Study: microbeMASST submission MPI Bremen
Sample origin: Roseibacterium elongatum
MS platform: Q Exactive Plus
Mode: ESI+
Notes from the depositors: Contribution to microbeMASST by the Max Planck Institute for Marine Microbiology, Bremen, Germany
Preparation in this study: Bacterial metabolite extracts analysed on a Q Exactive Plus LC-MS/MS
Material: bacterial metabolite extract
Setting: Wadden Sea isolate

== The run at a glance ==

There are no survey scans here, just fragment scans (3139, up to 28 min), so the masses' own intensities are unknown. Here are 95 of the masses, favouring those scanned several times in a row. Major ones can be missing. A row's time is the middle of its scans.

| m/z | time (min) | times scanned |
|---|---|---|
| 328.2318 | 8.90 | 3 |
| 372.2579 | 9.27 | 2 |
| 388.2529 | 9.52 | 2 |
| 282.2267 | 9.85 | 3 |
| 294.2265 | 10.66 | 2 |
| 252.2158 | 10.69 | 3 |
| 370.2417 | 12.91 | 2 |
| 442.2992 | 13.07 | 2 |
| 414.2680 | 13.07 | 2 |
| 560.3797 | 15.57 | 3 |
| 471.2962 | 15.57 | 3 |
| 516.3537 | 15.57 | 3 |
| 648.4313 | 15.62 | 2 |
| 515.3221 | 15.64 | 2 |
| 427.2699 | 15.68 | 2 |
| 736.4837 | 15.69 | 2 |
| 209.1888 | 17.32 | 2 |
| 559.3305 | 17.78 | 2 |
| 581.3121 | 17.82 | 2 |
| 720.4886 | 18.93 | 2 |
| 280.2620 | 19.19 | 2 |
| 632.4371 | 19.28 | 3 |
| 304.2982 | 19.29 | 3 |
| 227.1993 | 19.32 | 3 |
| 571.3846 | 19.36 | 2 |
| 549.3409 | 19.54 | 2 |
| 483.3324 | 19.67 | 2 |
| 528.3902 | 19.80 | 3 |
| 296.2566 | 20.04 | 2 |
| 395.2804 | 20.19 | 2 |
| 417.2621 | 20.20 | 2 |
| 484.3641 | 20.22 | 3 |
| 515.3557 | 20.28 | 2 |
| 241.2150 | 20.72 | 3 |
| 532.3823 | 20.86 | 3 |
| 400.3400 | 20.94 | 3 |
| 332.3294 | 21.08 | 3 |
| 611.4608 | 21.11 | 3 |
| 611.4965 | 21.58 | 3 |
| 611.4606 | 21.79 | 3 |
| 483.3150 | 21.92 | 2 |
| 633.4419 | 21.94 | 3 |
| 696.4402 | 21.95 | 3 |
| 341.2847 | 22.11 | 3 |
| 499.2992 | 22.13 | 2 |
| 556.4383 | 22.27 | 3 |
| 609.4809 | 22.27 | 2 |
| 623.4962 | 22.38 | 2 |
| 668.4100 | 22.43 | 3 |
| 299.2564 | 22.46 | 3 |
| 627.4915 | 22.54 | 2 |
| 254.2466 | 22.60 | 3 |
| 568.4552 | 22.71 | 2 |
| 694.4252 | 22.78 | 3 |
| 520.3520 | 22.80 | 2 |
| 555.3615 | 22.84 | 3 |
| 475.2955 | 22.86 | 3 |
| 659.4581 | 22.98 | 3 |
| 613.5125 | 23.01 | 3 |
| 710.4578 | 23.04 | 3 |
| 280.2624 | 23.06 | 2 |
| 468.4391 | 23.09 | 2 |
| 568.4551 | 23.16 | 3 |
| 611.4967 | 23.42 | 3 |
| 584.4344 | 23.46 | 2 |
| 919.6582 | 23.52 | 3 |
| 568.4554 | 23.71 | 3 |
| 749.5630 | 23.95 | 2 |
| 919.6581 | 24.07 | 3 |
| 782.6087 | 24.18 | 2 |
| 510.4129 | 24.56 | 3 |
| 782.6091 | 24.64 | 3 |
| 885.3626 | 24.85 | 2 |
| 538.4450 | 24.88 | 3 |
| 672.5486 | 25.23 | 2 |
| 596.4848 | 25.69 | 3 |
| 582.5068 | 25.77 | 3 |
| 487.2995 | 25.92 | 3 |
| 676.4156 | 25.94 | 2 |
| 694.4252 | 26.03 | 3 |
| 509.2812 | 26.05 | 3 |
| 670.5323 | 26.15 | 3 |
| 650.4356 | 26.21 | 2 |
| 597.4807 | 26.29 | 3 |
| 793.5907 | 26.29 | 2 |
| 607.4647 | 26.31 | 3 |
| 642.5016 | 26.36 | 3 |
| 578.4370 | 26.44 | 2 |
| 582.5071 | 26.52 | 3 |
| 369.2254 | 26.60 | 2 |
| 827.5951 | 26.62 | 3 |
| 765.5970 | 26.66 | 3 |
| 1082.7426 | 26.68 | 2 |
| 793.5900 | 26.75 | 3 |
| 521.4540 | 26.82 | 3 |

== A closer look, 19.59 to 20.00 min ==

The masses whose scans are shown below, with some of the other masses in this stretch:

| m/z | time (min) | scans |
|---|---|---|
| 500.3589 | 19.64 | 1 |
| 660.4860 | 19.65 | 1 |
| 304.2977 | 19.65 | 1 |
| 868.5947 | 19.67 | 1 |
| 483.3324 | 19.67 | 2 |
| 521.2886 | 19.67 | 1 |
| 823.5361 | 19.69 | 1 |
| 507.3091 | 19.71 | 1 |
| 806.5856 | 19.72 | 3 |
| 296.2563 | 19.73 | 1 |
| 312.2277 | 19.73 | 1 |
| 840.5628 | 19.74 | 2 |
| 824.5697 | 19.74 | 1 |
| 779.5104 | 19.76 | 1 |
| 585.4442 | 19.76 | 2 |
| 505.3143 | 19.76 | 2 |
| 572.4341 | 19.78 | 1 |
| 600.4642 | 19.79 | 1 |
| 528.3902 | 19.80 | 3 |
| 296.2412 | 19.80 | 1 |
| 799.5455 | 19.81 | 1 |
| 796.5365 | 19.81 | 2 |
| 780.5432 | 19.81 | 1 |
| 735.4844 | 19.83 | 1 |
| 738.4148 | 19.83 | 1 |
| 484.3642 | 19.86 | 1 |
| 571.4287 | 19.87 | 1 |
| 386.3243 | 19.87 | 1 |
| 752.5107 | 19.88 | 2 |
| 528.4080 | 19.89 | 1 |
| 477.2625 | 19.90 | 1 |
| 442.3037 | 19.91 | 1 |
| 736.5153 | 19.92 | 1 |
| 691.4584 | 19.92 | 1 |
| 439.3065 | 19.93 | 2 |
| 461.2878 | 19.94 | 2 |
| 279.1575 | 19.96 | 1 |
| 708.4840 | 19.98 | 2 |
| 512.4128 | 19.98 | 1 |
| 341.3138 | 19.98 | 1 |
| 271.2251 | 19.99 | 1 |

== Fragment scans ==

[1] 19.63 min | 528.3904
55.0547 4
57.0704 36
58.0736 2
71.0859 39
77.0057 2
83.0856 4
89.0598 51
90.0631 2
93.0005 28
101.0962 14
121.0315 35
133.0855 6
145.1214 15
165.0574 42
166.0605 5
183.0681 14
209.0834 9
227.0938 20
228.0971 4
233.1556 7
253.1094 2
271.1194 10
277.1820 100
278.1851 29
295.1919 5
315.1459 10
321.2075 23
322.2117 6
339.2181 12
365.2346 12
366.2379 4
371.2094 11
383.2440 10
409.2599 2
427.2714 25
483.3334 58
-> Mass differences fit C2H7N to 483.3334. Low-mass fragments fit 133.0855 C6H13O3+, 101.0962 C6H13O+, 89.0598 C4H9O2+, 71.0859 C5H11+, 57.0704 C4H9+. Possible markers: 89.0598 (polyethylene glycol unit).

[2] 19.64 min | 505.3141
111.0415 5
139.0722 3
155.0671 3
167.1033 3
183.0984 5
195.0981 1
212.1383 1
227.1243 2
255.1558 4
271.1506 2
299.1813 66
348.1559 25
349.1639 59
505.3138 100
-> Ion formula probably C24H50NaO7S+.
Peaks: 505.3138 precursor; 349.1639 C14H30NaO6S+; 299.1813 C14H28NaO5+; 255.1558 C12H24NaO4+; 183.0984 C8H16NaO3+; 167.1033 C8H16NaO2+; 155.0671 C6H12NaO3+; 139.0722 C6H12NaO2+; 111.0415 C4H8NaO2+

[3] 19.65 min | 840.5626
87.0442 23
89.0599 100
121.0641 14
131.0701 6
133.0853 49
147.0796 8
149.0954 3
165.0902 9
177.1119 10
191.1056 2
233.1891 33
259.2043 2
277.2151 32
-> Likely formula C42H78O15 ([M+NH4]+, ion C42H82NO15+).
Peaks: 277.2151 C18H29O2+; 233.1891 C16H25O+; 177.1119 C8H17O4+; 165.0902 C10H13O2+; 147.0796 C10H11O+; 133.0853 C6H13O3+; 131.0701 C6H11O3+; 121.0641 C8H9O+; 89.0599 C4H9O2+; 87.0442 C4H7O2+

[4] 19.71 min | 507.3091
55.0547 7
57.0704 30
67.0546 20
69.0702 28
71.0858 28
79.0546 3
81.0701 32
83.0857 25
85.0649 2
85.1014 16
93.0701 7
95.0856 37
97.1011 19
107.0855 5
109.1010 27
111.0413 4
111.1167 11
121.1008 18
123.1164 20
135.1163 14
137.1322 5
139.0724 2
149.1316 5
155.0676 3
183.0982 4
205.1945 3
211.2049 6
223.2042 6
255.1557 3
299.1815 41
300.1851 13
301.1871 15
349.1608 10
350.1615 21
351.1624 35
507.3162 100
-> Low-mass fragments fit 137.1322 C10H17+, 135.1163 C10H15+, 121.1008 C9H13+, 111.1167 C8H15+, 109.1010 C8H13+, 107.0855 C8H11+, 97.1011 C7H13+, 95.0856 C7H11+, 93.0701 C7H9+, 85.1014 C6H13+, 85.0649 C5H9O+, 83.0857 C6H11+, 81.0701 C6H9+, 79.0546 C6H7+, 71.0858 C5H11+, 69.0702 C5H9+, 67.0546 C5H7+, 57.0704 C4H9+, 55.0547 C4H7+.

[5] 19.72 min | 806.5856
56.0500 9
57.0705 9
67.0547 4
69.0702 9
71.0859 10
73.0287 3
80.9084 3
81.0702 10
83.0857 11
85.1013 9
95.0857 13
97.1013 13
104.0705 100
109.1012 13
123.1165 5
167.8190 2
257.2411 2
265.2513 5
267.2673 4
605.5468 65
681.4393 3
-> A weak lead: PS 37:0, C43H84NO10P, [M+H]+.
Peaks: 265.2513 C18H33O+; 109.1012 C8H13+; 104.0705 C4H10NO2+; 97.1013 C7H13+; 95.0857 C7H11+; 85.1013 C6H13+; 83.0857 C6H11+; 81.0702 C6H9+; 71.0859 C5H11+; 69.0702 C5H9+; 67.0547 C5H7+; 57.0705 C4H9+; 56.0500 C3H6N+

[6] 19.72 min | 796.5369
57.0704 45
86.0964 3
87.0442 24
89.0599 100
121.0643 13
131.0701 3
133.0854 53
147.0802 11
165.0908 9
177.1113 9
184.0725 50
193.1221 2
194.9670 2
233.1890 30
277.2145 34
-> Low-mass fragments fit 89.0599 C4H9O2+, 87.0442 C4H7O2+, 57.0704 C4H9+. Possible markers: 89.0599 (polyethylene glycol unit).

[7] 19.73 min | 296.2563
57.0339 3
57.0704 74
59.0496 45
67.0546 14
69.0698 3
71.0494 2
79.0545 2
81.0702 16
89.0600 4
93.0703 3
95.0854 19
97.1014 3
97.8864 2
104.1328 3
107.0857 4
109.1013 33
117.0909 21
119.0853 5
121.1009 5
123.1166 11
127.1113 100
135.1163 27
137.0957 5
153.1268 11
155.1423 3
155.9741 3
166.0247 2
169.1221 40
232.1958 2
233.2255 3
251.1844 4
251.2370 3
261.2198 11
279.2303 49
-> Composition C18H34NO2+; not identified further.
Peaks: 169.1221 C10H17O2+; 153.1268 C10H17O+; 137.0957 C9H13O+; 135.1163 C10H15+; 127.1113 C8H15O+; 121.1009 C9H13+; 119.0853 C9H11+; 117.0909 C6H13O2+; 109.1013 C8H13+; 107.0857 C8H11+; 95.0854 C7H11+; 81.0702 C6H9+; 67.0546 C5H7+; 59.0496 C3H7O+; 57.0704 C4H9+

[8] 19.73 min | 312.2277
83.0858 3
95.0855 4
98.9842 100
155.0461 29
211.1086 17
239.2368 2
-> Likely formula C14H31O4P ([M+NH4]+, ion C14H35NO4P+). Likely class: Organic phosphoric acids and derivatives.
Peaks: 211.1086 C8H20O4P+; 155.0461 C4H12O4P+; 98.9842 H4O4P+; 95.0855 C7H11+
Structure candidates for C14H31O4P [M+NH4]+, most likely first: dibutyl hexyl phosphate, CCCCCCOP(=O)(OCCCC)OCCCC: 0.11; butyl ethyl octyl phosphate, CCCCCCCCOP(=O)(OCC)OCCCC: 0.04; other: 0.85

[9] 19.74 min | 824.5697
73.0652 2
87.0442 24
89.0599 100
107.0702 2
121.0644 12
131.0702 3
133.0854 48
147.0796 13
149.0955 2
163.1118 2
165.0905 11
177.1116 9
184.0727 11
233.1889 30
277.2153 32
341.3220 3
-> Likely formula C42H78O14 ([M+NH4]+, ion C42H82NO14+).
Peaks: 277.2153 C18H29O2+; 233.1889 C16H25O+; 177.1116 C8H17O4+; 165.0905 C10H13O2+; 147.0796 C10H11O+; 133.0854 C6H13O3+; 121.0644 C8H9O+; 89.0599 C4H9O2+; 87.0442 C4H7O2+

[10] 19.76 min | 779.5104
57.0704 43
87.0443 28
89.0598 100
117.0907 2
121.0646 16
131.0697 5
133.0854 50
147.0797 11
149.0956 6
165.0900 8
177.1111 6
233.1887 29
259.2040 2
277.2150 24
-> [M+H]+ of C40H74O14; best candidate, uncertain: Triton X-100.13, CC(C)(C)CC(C)(C)c1ccc(OCCOCCOCCOCCOCCOCCOCCOCCOCCOCCOCCOCCOCCO)cc1. Likely class: Benzene and substituted derivatives.
Peaks: 277.2150 C18H29O2+; 177.1111 C8H17O4+; 165.0900 C10H13O2+; 149.0956 C10H13O+; 147.0797 C10H11O+; 133.0854 C6H13O3+; 131.0697 C6H11O3+; 121.0646 C8H9O+; 89.0598 C4H9O2+; 87.0443 C4H7O2+; 57.0704 C4H9+
Structure candidates for C40H74O14 [M+H]+, most likely first: Triton X-100.13, CC(C)(C)CC(C)(C)c1ccc(OCCOCCOCCOCCOCCOCCOCCOCCOCCOCCOCCOCCOCCO)cc1: 0.54; CCCCCCCCc1ccc(OCCOCCOCCOCCOCCOCCOCCOCCOCCOCCOCCOCCOCCO)cc1: 0.05; other: 0.41

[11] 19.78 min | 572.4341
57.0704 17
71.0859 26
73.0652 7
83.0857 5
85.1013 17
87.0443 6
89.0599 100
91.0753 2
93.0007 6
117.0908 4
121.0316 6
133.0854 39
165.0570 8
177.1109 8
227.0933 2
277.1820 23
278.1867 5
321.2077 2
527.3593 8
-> Composition C28H62NO10+; not identified further. Likely class: Organooxygen compounds.
Peaks: 133.0854 C6H13O3+; 117.0908 C6H13O2+; 89.0599 C4H9O2+; 87.0443 C4H7O2+; 85.1013 C6H13+; 83.0857 C6H11+; 73.0652 C4H9O+; 71.0859 C5H11+; 57.0704 C4H9+

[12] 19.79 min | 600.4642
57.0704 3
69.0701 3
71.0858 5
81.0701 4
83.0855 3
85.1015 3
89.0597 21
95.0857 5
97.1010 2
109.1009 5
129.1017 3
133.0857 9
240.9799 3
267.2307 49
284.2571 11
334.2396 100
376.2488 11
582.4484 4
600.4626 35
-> Ion formula probably C30H66NO10+.

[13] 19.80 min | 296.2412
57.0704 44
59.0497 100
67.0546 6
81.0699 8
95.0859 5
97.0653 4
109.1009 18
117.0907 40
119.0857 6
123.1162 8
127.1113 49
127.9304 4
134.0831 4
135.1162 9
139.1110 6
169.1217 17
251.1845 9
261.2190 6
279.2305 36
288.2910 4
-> Ion formula probably C14H34NO5+. This scan alone may not settle the call.
Peaks: 251.1845 C12H27O5+ (loss of C2H7N); 139.1110 C9H15O+; 135.1162 C10H15+; 127.1113 C8H15O+; 119.0857 C9H11+; 117.0907 C6H13O2+; 109.1009 C8H13+; 97.0653 C6H9O+; 95.0859 C7H11+; 81.0699 C6H9+; 67.0546 C5H7+; 59.0497 C3H7O+; 57.0704 C4H9+
Structure candidates for C14H30O5 [M+NH4]+, most likely first: CCOCC(C)OCC(C)OCC(C)OCC(C)O: 0.17; 2-[2-[2-(2-ethoxypropoxy)propoxy]propoxy]propan-1-ol, CCOC(C)COC(C)COC(C)COC(C)CO: 0.05; other: 0.78

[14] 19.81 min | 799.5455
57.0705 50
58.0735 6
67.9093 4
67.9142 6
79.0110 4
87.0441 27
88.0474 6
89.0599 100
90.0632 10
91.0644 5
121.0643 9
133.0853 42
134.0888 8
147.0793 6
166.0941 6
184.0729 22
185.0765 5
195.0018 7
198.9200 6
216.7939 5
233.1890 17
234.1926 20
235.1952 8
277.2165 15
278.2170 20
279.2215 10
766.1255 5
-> Low-mass fragments fit 89.0599 C4H9O2+, 87.0441 C4H7O2+, 57.0705 C4H9+. Possible markers: 89.0599 (polyethylene glycol unit).

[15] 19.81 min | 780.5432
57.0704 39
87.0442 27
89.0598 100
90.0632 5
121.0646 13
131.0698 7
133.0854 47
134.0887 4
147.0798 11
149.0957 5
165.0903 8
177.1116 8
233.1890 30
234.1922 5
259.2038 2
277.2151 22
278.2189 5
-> Likely formula C40H74O13 ([M+NH4]+, ion C40H78NO13+). Likely class: Benzene and substituted derivatives.
Peaks: 277.2151 C18H29O2+; 233.1890 C16H25O+; 177.1116 C8H17O4+; 165.0903 C10H13O2+; 149.0957 C10H13O+; 147.0798 C10H11O+; 133.0854 C6H13O3+; 131.0698 C6H11O3+; 121.0646 C8H9O+; 89.0598 C4H9O2+; 87.0442 C4H7O2+; 57.0704 C4H9+
Structure candidates for C40H74O13 [M+NH4]+, most likely first: CCOCCOCCOCCOCCOCCOCCOCCOCCOCCOCCOCCOCCOc1ccc(C(C)(C)CC(C)(C)C)cc1 (in silico): 0.16; other: 0.84

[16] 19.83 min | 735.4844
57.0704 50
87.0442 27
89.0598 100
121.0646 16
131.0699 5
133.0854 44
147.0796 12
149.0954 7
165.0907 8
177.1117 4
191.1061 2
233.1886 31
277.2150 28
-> [M+H]+ of C38H70O13; best candidate, uncertain: CC(C)(C)CC(C)(C)c1ccc(OCCOCCOCCOCCOCCOCCOCCOCCOCCOCCOCCOCCO)cc1.
Peaks: 277.2150 C18H29O2+; 165.0907 C10H13O2+; 149.0954 C10H13O+; 147.0796 C10H11O+; 133.0854 C6H13O3+; 131.0699 C6H11O3+; 121.0646 C8H9O+; 89.0598 C4H9O2+; 87.0442 C4H7O2+; 57.0704 C4H9+
Structure candidates for C38H70O13 [M+H]+, most likely first: CC(C)(C)CC(C)(C)c1ccc(OCCOCCOCCOCCOCCOCCOCCOCCOCCOCCOCCOCCO)cc1: 0.53; CCCCCCCCc1ccc(OCCOCCOCCOCCOCCOCCOCCOCCOCCOCCOCCOCCO)cc1: 0.06; other: 0.41

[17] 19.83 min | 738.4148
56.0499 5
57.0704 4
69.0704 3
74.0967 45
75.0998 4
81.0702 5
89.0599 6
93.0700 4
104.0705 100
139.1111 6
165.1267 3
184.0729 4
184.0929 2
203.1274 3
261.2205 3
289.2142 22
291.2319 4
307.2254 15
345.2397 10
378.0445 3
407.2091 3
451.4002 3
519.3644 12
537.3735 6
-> Low-mass fragments fit 104.0705 C4H10NO2+, 89.0599 C4H9O2+, 81.0702 C6H9+, 74.0967 C4H12N+.

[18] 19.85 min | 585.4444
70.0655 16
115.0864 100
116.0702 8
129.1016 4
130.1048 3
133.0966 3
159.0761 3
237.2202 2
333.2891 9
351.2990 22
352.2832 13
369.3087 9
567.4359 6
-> Likely formula C32H60N2O7 ([M+H]+, ion C32H61N2O7+).
Peaks: 567.4359 C32H59N2O6+ (loss of H2O); 352.2832 C21H38NO3+; 351.2990 C21H39N2O2+; 333.2891 C21H37N2O+; 116.0702 C5H10NO2+; 115.0864 C5H11N2O+; 70.0655 C4H8N+

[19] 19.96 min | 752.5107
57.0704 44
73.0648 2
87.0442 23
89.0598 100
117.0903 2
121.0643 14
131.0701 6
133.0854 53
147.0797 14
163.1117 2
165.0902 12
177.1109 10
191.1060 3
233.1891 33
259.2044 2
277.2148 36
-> Elutes with scan 16, and the two masses fit one molecule, C38H70O13, as [M+H]+ there and [M+NH4]+ here. [M+NH4]+ of C38H70O13, probably CC(C)(C)CC(C)(C)c1ccc(OCCOCCOCCOCCOCCOCCOCCOCCOCCOCCOCCOCCO)cc1. Likely class: Benzene and substituted derivatives.
Peaks: 277.2148 C18H29O2+ from *CCOCCOc1ccc(C(C)(C)CC(C)(C)C)cc1; 233.1891 C16H25O+ from *CCOc1ccc(C(C)(C)CC(C)(C)C)cc1; 165.0902 C10H13O2+; 147.0797 C10H11O+; 133.0854 C6H13O3+ from *CCOCCOCCO; 131.0701 C6H11O3+; 121.0643 C8H9O+; 89.0598 C4H9O2+ from *CCOCCO; 87.0442 C4H7O2+; 57.0704 C4H9+ from *C(C)(C)C
Structure candidates for C38H70O13 [M+NH4]+, most likely first: CC(C)(C)CC(C)(C)c1ccc(OCCOCCOCCOCCOCCOCCOCCOCCOCCOCCOCCOCCO)cc1: 0.75; CCCCCCCCc1ccc(OCCOCCOCCOCCOCCOCCOCCOCCOCCOCCOCCOCCO)cc1: 0.04; other: 0.21

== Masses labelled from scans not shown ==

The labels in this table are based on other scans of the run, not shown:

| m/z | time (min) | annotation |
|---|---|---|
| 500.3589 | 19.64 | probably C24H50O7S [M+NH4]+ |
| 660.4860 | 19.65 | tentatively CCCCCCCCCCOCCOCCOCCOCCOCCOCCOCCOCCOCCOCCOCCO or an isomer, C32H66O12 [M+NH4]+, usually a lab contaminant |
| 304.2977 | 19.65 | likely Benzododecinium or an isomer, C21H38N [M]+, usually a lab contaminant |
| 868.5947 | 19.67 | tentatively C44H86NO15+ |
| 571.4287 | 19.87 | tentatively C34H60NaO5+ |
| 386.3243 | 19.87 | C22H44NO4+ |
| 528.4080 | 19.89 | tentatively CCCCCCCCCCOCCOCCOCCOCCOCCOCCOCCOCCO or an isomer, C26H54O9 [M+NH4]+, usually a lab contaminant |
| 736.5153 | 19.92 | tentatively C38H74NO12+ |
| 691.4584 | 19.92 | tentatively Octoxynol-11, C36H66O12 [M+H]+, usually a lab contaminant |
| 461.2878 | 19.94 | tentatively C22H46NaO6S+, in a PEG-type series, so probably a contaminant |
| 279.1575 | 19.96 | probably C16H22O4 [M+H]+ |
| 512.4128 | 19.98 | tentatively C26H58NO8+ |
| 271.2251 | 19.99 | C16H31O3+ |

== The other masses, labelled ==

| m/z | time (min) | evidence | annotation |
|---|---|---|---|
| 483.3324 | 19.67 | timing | probably [M+H]+ of the molecule that gives 500.3589 (C24H50O7S) |
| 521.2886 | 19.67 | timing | probably [M+K]+ of the molecule that gives 500.3589 (C24H50O7S) |
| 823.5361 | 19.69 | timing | probably [M+H]+ of the molecule that gives 840.5628 (C42H78O15), in a PEG-type series, so probably a contaminant |
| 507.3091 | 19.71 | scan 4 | unlabelled |
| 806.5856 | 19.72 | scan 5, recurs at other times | tentatively PS 37:0, C43H84NO10P [M+H]+ (perhaps background, or a peak's tail) |
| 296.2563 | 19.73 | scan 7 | C18H34NO2+ |
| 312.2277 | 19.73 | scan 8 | probably C14H31O4P [M+NH4]+ |
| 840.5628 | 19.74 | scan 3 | probably C42H78O15 [M+NH4]+, in a PEG-type series, so probably a contaminant |
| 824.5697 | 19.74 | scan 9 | probably C42H78O14 [M+NH4]+ |
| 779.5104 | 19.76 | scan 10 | tentatively Triton X-100.13, C40H74O14 [M+H]+, usually a lab contaminant |
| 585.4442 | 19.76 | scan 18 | probably C32H60N2O7 [M+H]+ |
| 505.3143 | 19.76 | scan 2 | tentatively C24H50NaO7S+, in a PEG-type series, so probably a contaminant |
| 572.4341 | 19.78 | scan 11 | C28H62NO10+ |
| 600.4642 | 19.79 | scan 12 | tentatively C30H66NO10+ |
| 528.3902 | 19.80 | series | likely a PEG-type polymer or detergent, in a series with steps of C2H4O |
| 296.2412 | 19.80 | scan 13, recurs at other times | tentatively C14H34NO5+ (perhaps background, or a peak's tail) |
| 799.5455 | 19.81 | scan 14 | unlabelled |
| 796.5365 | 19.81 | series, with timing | probably [M+NH4]+ of the molecule that gives 779.5104 (tentatively Triton X-100.13), usually a lab contaminant |
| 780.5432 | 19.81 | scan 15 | probably C40H74O13 [M+NH4]+ |
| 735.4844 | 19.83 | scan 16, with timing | probably [M+H]+ of the molecule that gives 752.5107 (C38H70O13), usually a lab contaminant |
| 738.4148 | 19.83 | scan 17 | unlabelled |
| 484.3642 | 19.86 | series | likely a PEG-type polymer or detergent, in a series with steps of C2H4O |
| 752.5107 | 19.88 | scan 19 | likely CC(C)(C)CC(C)(C)c1ccc(OCCOCCOCCOCCOCCOCCOCCOCCOCCOCCOCCOCCO)cc1, C38H70O13 [M+NH4]+, usually a lab contaminant |
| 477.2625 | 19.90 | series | likely a PEG-type polymer or detergent, in a series with steps of C2H4O |
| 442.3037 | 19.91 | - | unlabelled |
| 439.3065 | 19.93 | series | likely a PEG-type polymer or detergent, in a series with steps of C2H4O |
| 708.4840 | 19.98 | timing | probably [M+NH4]+ of the molecule that gives 691.4584 (tentatively Octoxynol-11), usually a lab contaminant |
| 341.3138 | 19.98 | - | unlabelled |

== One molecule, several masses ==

- At 19.64 min, 3 masses probably come from one molecule, C24H50O7S: 500.3589 [M+NH4]+, 483.3324 [M+H]+ and 521.2886 [M+K]+.
- At 19.74 min, 2 masses probably come from one molecule, C42H78O15, in a PEG-type series, so probably a contaminant: 840.5628 [M+NH4]+ and 823.5361 [M+H]+.
- At 19.76 min, 2 masses probably come from one molecule, tentatively Triton X-100.13 (C40H74O14), usually a lab contaminant: 779.5104 [M+H]+ and 796.5365 [M+NH4]+.
- At 19.88 min, 2 masses probably come from one molecule, likely CC(C)(C)CC(C)(C)c1ccc(OCCOCCOCCOCCOCCOCCOCCOCCOCCOCCOCCOCCO)cc1 (C38H70O13), usually a lab contaminant: 752.5107 [M+NH4]+ and 735.4844 [M+H]+.
- At 19.92 min, 2 masses probably come from one molecule, tentatively Octoxynol-11 (C36H66O12), usually a lab contaminant: 691.4584 [M+H]+ and 708.4840 [M+NH4]+.